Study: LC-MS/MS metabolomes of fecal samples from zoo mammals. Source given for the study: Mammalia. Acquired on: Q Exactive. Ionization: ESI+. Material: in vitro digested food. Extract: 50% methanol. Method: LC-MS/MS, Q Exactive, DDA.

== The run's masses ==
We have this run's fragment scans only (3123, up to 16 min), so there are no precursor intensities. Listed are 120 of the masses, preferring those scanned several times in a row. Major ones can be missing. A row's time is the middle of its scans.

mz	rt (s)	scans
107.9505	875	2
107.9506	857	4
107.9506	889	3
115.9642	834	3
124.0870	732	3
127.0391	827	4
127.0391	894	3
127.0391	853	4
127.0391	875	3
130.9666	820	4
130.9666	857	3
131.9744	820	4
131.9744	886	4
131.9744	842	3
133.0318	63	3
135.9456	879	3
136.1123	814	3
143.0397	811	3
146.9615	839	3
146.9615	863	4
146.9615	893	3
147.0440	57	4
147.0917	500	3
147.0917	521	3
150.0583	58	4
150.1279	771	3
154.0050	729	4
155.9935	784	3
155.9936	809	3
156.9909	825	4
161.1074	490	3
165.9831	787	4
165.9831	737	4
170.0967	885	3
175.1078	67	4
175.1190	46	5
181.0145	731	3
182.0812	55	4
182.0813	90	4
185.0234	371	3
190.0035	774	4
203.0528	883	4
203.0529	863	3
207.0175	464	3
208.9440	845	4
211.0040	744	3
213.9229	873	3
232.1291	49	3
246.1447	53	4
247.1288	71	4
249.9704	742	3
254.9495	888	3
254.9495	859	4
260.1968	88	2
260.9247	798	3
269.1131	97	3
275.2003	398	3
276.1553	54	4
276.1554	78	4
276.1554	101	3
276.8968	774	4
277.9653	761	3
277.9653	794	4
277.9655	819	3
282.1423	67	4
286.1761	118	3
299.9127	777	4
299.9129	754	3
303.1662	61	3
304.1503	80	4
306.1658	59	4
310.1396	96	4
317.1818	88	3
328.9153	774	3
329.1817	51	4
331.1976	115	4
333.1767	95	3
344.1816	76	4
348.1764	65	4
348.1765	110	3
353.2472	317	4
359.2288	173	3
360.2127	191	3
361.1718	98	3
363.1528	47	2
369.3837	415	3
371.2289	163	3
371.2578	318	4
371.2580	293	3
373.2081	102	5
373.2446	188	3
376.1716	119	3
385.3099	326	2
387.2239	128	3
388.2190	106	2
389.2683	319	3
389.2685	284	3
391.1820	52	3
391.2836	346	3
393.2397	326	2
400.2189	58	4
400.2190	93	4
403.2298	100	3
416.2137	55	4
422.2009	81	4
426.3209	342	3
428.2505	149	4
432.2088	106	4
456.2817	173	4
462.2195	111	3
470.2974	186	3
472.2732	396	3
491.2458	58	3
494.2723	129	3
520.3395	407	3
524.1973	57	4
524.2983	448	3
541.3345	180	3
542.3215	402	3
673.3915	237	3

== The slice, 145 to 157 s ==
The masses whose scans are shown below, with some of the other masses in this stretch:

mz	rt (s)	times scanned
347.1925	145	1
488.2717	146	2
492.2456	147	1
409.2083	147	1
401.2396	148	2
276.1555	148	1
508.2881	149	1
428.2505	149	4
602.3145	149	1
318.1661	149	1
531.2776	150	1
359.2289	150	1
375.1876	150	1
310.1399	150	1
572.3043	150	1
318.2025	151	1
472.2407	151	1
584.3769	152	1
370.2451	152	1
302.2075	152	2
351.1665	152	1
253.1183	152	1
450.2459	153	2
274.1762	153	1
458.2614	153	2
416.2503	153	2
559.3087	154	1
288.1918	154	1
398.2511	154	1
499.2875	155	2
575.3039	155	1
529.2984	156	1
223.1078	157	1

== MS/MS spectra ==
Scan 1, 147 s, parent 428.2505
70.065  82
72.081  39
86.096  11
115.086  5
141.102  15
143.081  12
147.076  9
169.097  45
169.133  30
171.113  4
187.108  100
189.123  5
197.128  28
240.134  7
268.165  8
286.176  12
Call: Ion C19H34N5O6+, likely [M+H]+ of C19H33N5O6; structure open.
Assigned peaks: 70.065 C4H8N+; 72.081 C4H10N+; 86.096 C5H12N+; 115.086 C5H11N2O+; 141.102 C7H13N2O+; 143.081 C6H11N2O2+; 147.076 C5H11N2O3+; 169.097 C8H13N2O2+; 169.133 C9H17N2O+; 171.113 C8H15N2O2+; 187.108 C8H15N2O3+; 189.123 C8H17N2O3+; 197.128 C10H17N2O2+; 240.134 C11H18N3O3+; 268.165 C13H22N3O3+; 286.176 C13H24N3O4+

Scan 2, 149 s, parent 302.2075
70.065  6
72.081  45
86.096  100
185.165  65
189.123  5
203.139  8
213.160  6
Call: [M+H]+ of C14H27N3O4; a weak lead is Ile-Val-Ala, CCC(C)C(N)C(=O)NC(C(=O)NC(C)C(=O)O)C(C)C or something close to it. Class: Polypeptides.
Assigned peaks: 70.065 C4H8N+; 72.081 C4H10N+; 86.096 C5H12N+; 185.165 C10H21N2O+; 189.123 C8H17N2O3+; 203.139 C9H19N2O3+; 213.160 C11H21N2O2+
Chance of each structure for C14H27N3O4 [M+H]+: Ile-Val-Ala, CCC(C)C(N)C(=O)NC(C(=O)NC(C)C(=O)O)C(C)C (24%); Val-Ile-Ala, CCC(C)C(NC(=O)C(N)C(C)C)C(=O)NC(C)C(=O)O (4%); Leu-Val-Ala, CC(C)CC(N)C(=O)NC(C(=O)NC(C)C(=O)O)C(C)C (3%); something else (69%)

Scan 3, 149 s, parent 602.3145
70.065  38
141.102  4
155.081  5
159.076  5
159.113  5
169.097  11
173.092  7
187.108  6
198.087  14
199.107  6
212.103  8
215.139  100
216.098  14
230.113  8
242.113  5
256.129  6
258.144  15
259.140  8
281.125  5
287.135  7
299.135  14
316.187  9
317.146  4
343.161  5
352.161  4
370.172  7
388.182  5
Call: Ion C25H44N7O10+, likely [M+H]+ of C25H43N7O10; structure open.
Assigned peaks: 70.065 C4H8N+; 141.102 C7H13N2O+; 155.081 C7H11N2O2+; 159.076 C6H11N2O3+; 159.113 C7H15N2O2+; 169.097 C8H13N2O2+; 173.092 C7H13N2O3+; 187.108 C8H15N2O3+; 198.087 C8H12N3O3+; 199.107 C9H15N2O3+; 212.103 C9H14N3O3+; 215.139 C10H19N2O3+; 216.098 C8H14N3O4+; 230.113 C9H16N3O4+; 242.113 C10H16N3O4+; 256.129 C11H18N3O4+; 258.144 C11H20N3O4+; 259.140 C10H19N4O4+; 281.125 C12H17N4O4+; 287.135 C11H19N4O5+; 299.135 C12H19N4O5+; 317.146 C12H21N4O6+; 343.161 C14H23N4O6+; 370.172 C15H24N5O6+; 388.182 C15H26N5O7+

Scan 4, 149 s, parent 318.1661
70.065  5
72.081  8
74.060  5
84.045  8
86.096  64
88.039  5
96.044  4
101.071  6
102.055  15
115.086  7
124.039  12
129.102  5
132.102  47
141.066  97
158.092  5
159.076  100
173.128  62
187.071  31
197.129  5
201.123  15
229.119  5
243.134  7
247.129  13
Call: Ion C13H24N3O6+, likely [M+H]+ of C13H23N3O6; structure open.
Assigned peaks: 70.065 C4H8N+; 72.081 C4H10N+; 74.060 C3H8NO+; 84.045 C4H6NO+; 86.096 C5H12N+; 88.039 C3H6NO2+; 96.044 C5H6NO+; 101.071 C4H9N2O+; 102.055 C4H8NO2+; 115.086 C5H11N2O+; 124.039 C6H6NO2+; 129.102 C6H13N2O+; 132.102 C6H14NO2+; 141.066 C6H9N2O2+; 158.092 C6H12N3O2+; 159.076 C6H11N2O3+; 173.128 C8H17N2O2+; 187.071 C7H11N2O4+; 197.129 C10H17N2O2+; 201.123 C9H17N2O3+; 229.119 C10H17N2O4+; 243.134 C11H19N2O4+; 247.129 C10H19N2O5+

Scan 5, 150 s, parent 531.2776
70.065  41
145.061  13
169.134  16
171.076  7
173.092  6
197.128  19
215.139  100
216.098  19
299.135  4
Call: Ion C22H39N6O9+, likely [M+H]+ of C22H38N6O9; structure open. Class: Carboxylic acids and derivatives.
Assigned peaks: 70.065 C4H8N+; 145.061 C5H9N2O3+; 169.134 C9H17N2O+; 171.076 C7H11N2O3+; 173.092 C7H13N2O3+; 197.128 C10H17N2O2+; 215.139 C10H19N2O3+; 216.098 C8H14N3O4+; 299.135 C12H19N4O5+

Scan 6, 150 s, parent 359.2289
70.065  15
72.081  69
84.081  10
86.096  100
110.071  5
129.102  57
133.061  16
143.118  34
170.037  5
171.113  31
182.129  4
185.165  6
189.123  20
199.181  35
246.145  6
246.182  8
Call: Ion C16H31N4O5+, likely [M+H]+ of C16H30N4O5; structure open. Class: Polypeptides.
Assigned peaks: 70.065 C4H8N+; 72.081 C4H10N+; 84.081 C5H10N+; 86.096 C5H12N+; 110.071 C5H8N3+; 129.102 C6H13N2O+; 133.061 C4H9N2O3+; 143.118 C7H15N2O+; 171.113 C8H15N2O2+; 182.129 C9H16N3O+; 185.165 C10H21N2O+; 189.123 C8H17N2O3+; 199.181 C11H23N2O+; 246.145 C10H20N3O4+; 246.182 C11H24N3O3+

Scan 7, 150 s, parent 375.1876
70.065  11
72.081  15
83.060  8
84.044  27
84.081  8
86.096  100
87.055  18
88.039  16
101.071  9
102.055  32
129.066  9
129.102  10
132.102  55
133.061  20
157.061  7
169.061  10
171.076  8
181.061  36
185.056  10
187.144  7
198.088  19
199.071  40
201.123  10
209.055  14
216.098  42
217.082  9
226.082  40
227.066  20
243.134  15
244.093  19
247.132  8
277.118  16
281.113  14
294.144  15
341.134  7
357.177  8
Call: Ion C15H27N4O7+, likely [M+H]+ of C15H26N4O7; structure open.
Assigned peaks: 70.065 C4H8N+; 72.081 C4H10N+; 83.060 C4H7N2+; 84.044 C4H6NO+; 84.081 C5H10N+; 86.096 C5H12N+; 87.055 C3H7N2O+; 88.039 C3H6NO2+; 101.071 C4H9N2O+; 102.055 C4H8NO2+; 129.066 C5H9N2O2+; 129.102 C6H13N2O+; 132.102 C6H14NO2+; 133.061 C4H9N2O3+; 157.061 C6H9N2O3+; 169.061 C7H9N2O3+; 171.076 C7H11N2O3+; 181.061 C8H9N2O3+; 185.056 C7H9N2O4+; 187.144 C9H19N2O2+; 198.088 C8H12N3O3+; 199.071 C8H11N2O4+; 201.123 C9H17N2O3+; 216.098 C8H14N3O4+; 217.082 C8H13N2O5+; 226.082 C9H12N3O4+; 227.066 C9H11N2O5+; 243.134 C11H19N2O4+; 244.093 C9H14N3O5+; 277.118 C14H17N2O4+; 281.113 C13H17N2O5+; 357.177 C15H25N4O6+
Chance of each structure for C15H26N4O7 [M+H]+: Asn-Glu-Ile, CCC(C)C(NC(=O)C(CCC(=O)O)NC(=O)C(N)CC(N)=O)C(=O)O (9%); Asn-Glu-Leu, CC(C)CC(NC(=O)C(CCC(=O)O)NC(=O)C(N)CC(N)=O)C(=O)O (6%); something else (85%)

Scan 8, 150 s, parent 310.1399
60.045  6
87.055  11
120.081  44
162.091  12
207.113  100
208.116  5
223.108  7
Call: Likely Ser-Phe-Gly, NC(CO)C(=O)NC(Cc1ccccc1)C(=O)NCC(=O)O or a close isomer (C14H19N3O5, [M+H]+). Class: Polypeptides.
Assigned peaks: 60.045 C2H6NO+; 87.055 C3H7N2O+; 120.081 C8H10N+; 162.091 C10H12NO+; 207.113 C11H15N2O2+; 223.108 C11H15N2O3+

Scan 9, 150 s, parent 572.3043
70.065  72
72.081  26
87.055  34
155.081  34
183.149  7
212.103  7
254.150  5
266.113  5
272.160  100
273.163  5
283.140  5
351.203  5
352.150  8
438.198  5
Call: The ion is C24H42N7O9+. Another ion of the same compound would help confirm this.
Assigned peaks: 70.065 C4H8N+; 72.081 C4H10N+; 87.055 C3H7N2O+; 155.081 C7H11N2O2+; 183.149 C10H19N2O+; 212.103 C9H14N3O3+; 254.150 C12H20N3O3+; 266.113 C12H16N3O4+; 272.160 C12H22N3O4+; 283.140 C12H19N4O4+; 351.203 C17H27N4O4+; 352.150 C16H22N3O6+; 438.198 C19H28N5O7+

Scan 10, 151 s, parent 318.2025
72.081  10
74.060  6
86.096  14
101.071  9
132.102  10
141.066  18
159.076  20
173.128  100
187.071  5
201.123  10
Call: Ion C14H28N3O5+, likely [M+H]+ of C14H27N3O5; structure open. Class: Polypeptides.
Assigned peaks: 72.081 C4H10N+; 74.060 C3H8NO+; 86.096 C5H12N+; 101.071 C4H9N2O+; 132.102 C6H14NO2+; 141.066 C6H9N2O2+; 159.076 C6H11N2O3+; 173.128 C8H17N2O2+; 187.071 C7H11N2O4+; 201.123 C9H17N2O3+
Chance of each structure for C14H27N3O5 [M+H]+: Thr-Val-Val, CC(C)C(NC(=O)C(NC(=O)C(N)C(C)O)C(C)C)C(=O)O (16%); Ser-Leu-Val, CC(C)CC(NC(=O)C(N)CO)C(=O)NC(C(=O)O)C(C)C (3%); something else (81%)

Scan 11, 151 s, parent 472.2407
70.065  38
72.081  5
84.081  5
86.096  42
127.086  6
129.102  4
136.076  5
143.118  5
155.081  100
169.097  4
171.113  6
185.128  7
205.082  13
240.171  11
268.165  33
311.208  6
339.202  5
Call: Ion C20H34N5O8+, likely [M+H]+ of C20H33N5O8; structure open. Class: Polypeptides.
Assigned peaks: 70.065 C4H8N+; 72.081 C4H10N+; 84.081 C5H10N+; 86.096 C5H12N+; 127.086 C6H11N2O+; 129.102 C6H13N2O+; 136.076 C8H10NO+; 143.118 C7H15N2O+; 155.081 C7H11N2O2+; 169.097 C8H13N2O2+; 171.113 C8H15N2O2+; 185.128 C9H17N2O2+; 205.082 C7H13N2O5+; 240.171 C12H22N3O2+; 268.165 C13H22N3O3+; 311.208 C15H27N4O3+

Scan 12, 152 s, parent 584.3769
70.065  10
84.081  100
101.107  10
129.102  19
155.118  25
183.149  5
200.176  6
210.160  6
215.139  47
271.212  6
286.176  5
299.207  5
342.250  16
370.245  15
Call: Ion C27H50N7O7+, likely [M+H]+ of C27H49N7O7; structure open.
Assigned peaks: 70.065 C4H8N+; 84.081 C5H10N+; 101.107 C5H13N2+; 129.102 C6H13N2O+; 155.118 C8H15N2O+; 183.149 C10H19N2O+; 200.176 C10H22N3O+; 210.160 C11H20N3O+; 215.139 C10H19N2O3+; 271.212 C13H27N4O2+; 286.176 C13H24N3O4+; 299.207 C14H27N4O3+; 342.250 C16H32N5O3+; 370.245 C17H32N5O4+
Chance of each structure for C27H49N7O7 [M+H]+: CC(NC(=O)C(N)C(C)C)C(=O)NC(CCCCN)C(=O)NC(C)C(=O)N1CCCC1C(=O)NC(C(=O)O)C(C)C (in silico) (11%); CC(C)C(NC(=O)C1CCCN1)C(=O)NC(CCCCN)C(=O)NC(CCCCN)C(=O)NC(C=O)CCC(=O)O (4%); something else (85%)

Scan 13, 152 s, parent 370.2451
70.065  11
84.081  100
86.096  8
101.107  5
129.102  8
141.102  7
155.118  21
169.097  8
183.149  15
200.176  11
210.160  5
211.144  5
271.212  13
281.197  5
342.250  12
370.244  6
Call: Tentative composition C17H32N5O4+.
Assigned peaks: 70.065 C4H8N+; 84.081 C5H10N+; 86.096 C5H12N+; 101.107 C5H13N2+; 129.102 C6H13N2O+; 141.102 C7H13N2O+; 155.118 C8H15N2O+; 169.097 C8H13N2O2+; 183.149 C10H19N2O+; 200.176 C10H22N3O+; 210.160 C11H20N3O+; 211.144 C11H19N2O2+; 271.212 C13H27N4O2+; 281.197 C14H25N4O2+; 342.250 C16H32N5O3+; 370.244 C17H32N5O4+ precursor

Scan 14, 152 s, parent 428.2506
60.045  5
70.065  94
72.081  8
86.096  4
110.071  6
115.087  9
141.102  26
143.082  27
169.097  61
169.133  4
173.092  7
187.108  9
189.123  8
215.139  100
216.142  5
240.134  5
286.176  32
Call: Ion C19H34N5O6+, likely [M+H]+ of C19H33N5O6; structure open.
Assigned peaks: 60.045 C2H6NO+; 70.065 C4H8N+; 72.081 C4H10N+; 86.096 C5H12N+; 110.071 C5H8N3+; 115.087 C5H11N2O+; 141.102 C7H13N2O+; 143.082 C6H11N2O2+; 169.097 C8H13N2O2+; 169.133 C9H17N2O+; 173.092 C7H13N2O3+; 187.108 C8H15N2O3+; 189.123 C8H17N2O3+; 215.139 C10H19N2O3+; 240.134 C11H18N3O3+; 286.176 C13H24N3O4+
Chance of each structure for C19H33N5O6 [M+H]+: CC(C)C(NC(=O)C1CCCN1C(=O)C(NC(=O)C(N)CC(N)=O)C(C)C)C(=O)O (in silico) (8%); CC(N)C(=O)NC(C)C(=O)NC(C)C(=O)N1CCCC1C(=O)NC(C(=O)O)C(C)C (5%); something else (87%)

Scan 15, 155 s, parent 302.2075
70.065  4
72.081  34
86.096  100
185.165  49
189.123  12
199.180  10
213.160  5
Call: [M+H]+ of C14H27N3O4; a weak lead is Ile-Val-Ala, CCC(C)C(N)C(=O)NC(C(=O)NC(C)C(=O)O)C(C)C or something close to it.
Assigned peaks: 70.065 C4H8N+; 72.081 C4H10N+; 86.096 C5H12N+; 185.165 C10H21N2O+; 189.123 C8H17N2O3+; 199.180 C11H23N2O+; 213.160 C11H21N2O2+
Chance of each structure for C14H27N3O4 [M+H]+: Ile-Val-Ala, CCC(C)C(N)C(=O)NC(C(=O)NC(C)C(=O)O)C(C)C (24%); Val-Ile-Ala, CCC(C)C(NC(=O)C(N)C(C)C)C(=O)NC(C)C(=O)O (4%); Leu-Val-Ala, CC(C)CC(N)C(=O)NC(C(=O)NC(C)C(=O)O)C(C)C (3%); something else (69%)

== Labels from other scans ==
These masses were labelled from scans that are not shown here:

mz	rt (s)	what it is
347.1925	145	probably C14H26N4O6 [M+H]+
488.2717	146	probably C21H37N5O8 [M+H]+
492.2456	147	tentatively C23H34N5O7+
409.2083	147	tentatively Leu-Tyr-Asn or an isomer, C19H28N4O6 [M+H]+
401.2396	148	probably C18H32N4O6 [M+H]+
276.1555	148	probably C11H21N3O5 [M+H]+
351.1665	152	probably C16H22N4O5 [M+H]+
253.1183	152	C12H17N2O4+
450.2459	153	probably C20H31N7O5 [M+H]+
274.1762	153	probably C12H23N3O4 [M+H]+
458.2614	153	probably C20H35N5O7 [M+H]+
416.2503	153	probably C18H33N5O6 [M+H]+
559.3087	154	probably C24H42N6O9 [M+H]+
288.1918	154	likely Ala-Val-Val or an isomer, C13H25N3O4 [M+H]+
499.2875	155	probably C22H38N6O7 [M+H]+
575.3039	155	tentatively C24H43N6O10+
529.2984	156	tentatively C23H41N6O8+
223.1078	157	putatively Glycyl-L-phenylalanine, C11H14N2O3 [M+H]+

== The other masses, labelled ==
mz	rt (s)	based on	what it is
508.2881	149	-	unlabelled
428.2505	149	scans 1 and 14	probably C19H33N5O6 [M+H]+
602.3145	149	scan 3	probably C25H43N7O10 [M+H]+
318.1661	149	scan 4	probably C13H23N3O6 [M+H]+
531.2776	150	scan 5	probably C22H38N6O9 [M+H]+
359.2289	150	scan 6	probably C16H30N4O5 [M+H]+
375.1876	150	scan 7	probably C15H26N4O7 [M+H]+
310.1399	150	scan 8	likely Ser-Phe-Gly or an isomer, C14H19N3O5 [M+H]+
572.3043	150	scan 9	probably C24H42N7O9+
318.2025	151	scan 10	probably C14H27N3O5 [M+H]+
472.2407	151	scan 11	probably C20H33N5O8 [M+H]+
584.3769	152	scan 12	probably C27H49N7O7 [M+H]+
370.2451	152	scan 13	tentatively C17H32N5O4+
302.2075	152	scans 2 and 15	tentatively Ile-Val-Ala or an isomer, C14H27N3O4 [M+H]+
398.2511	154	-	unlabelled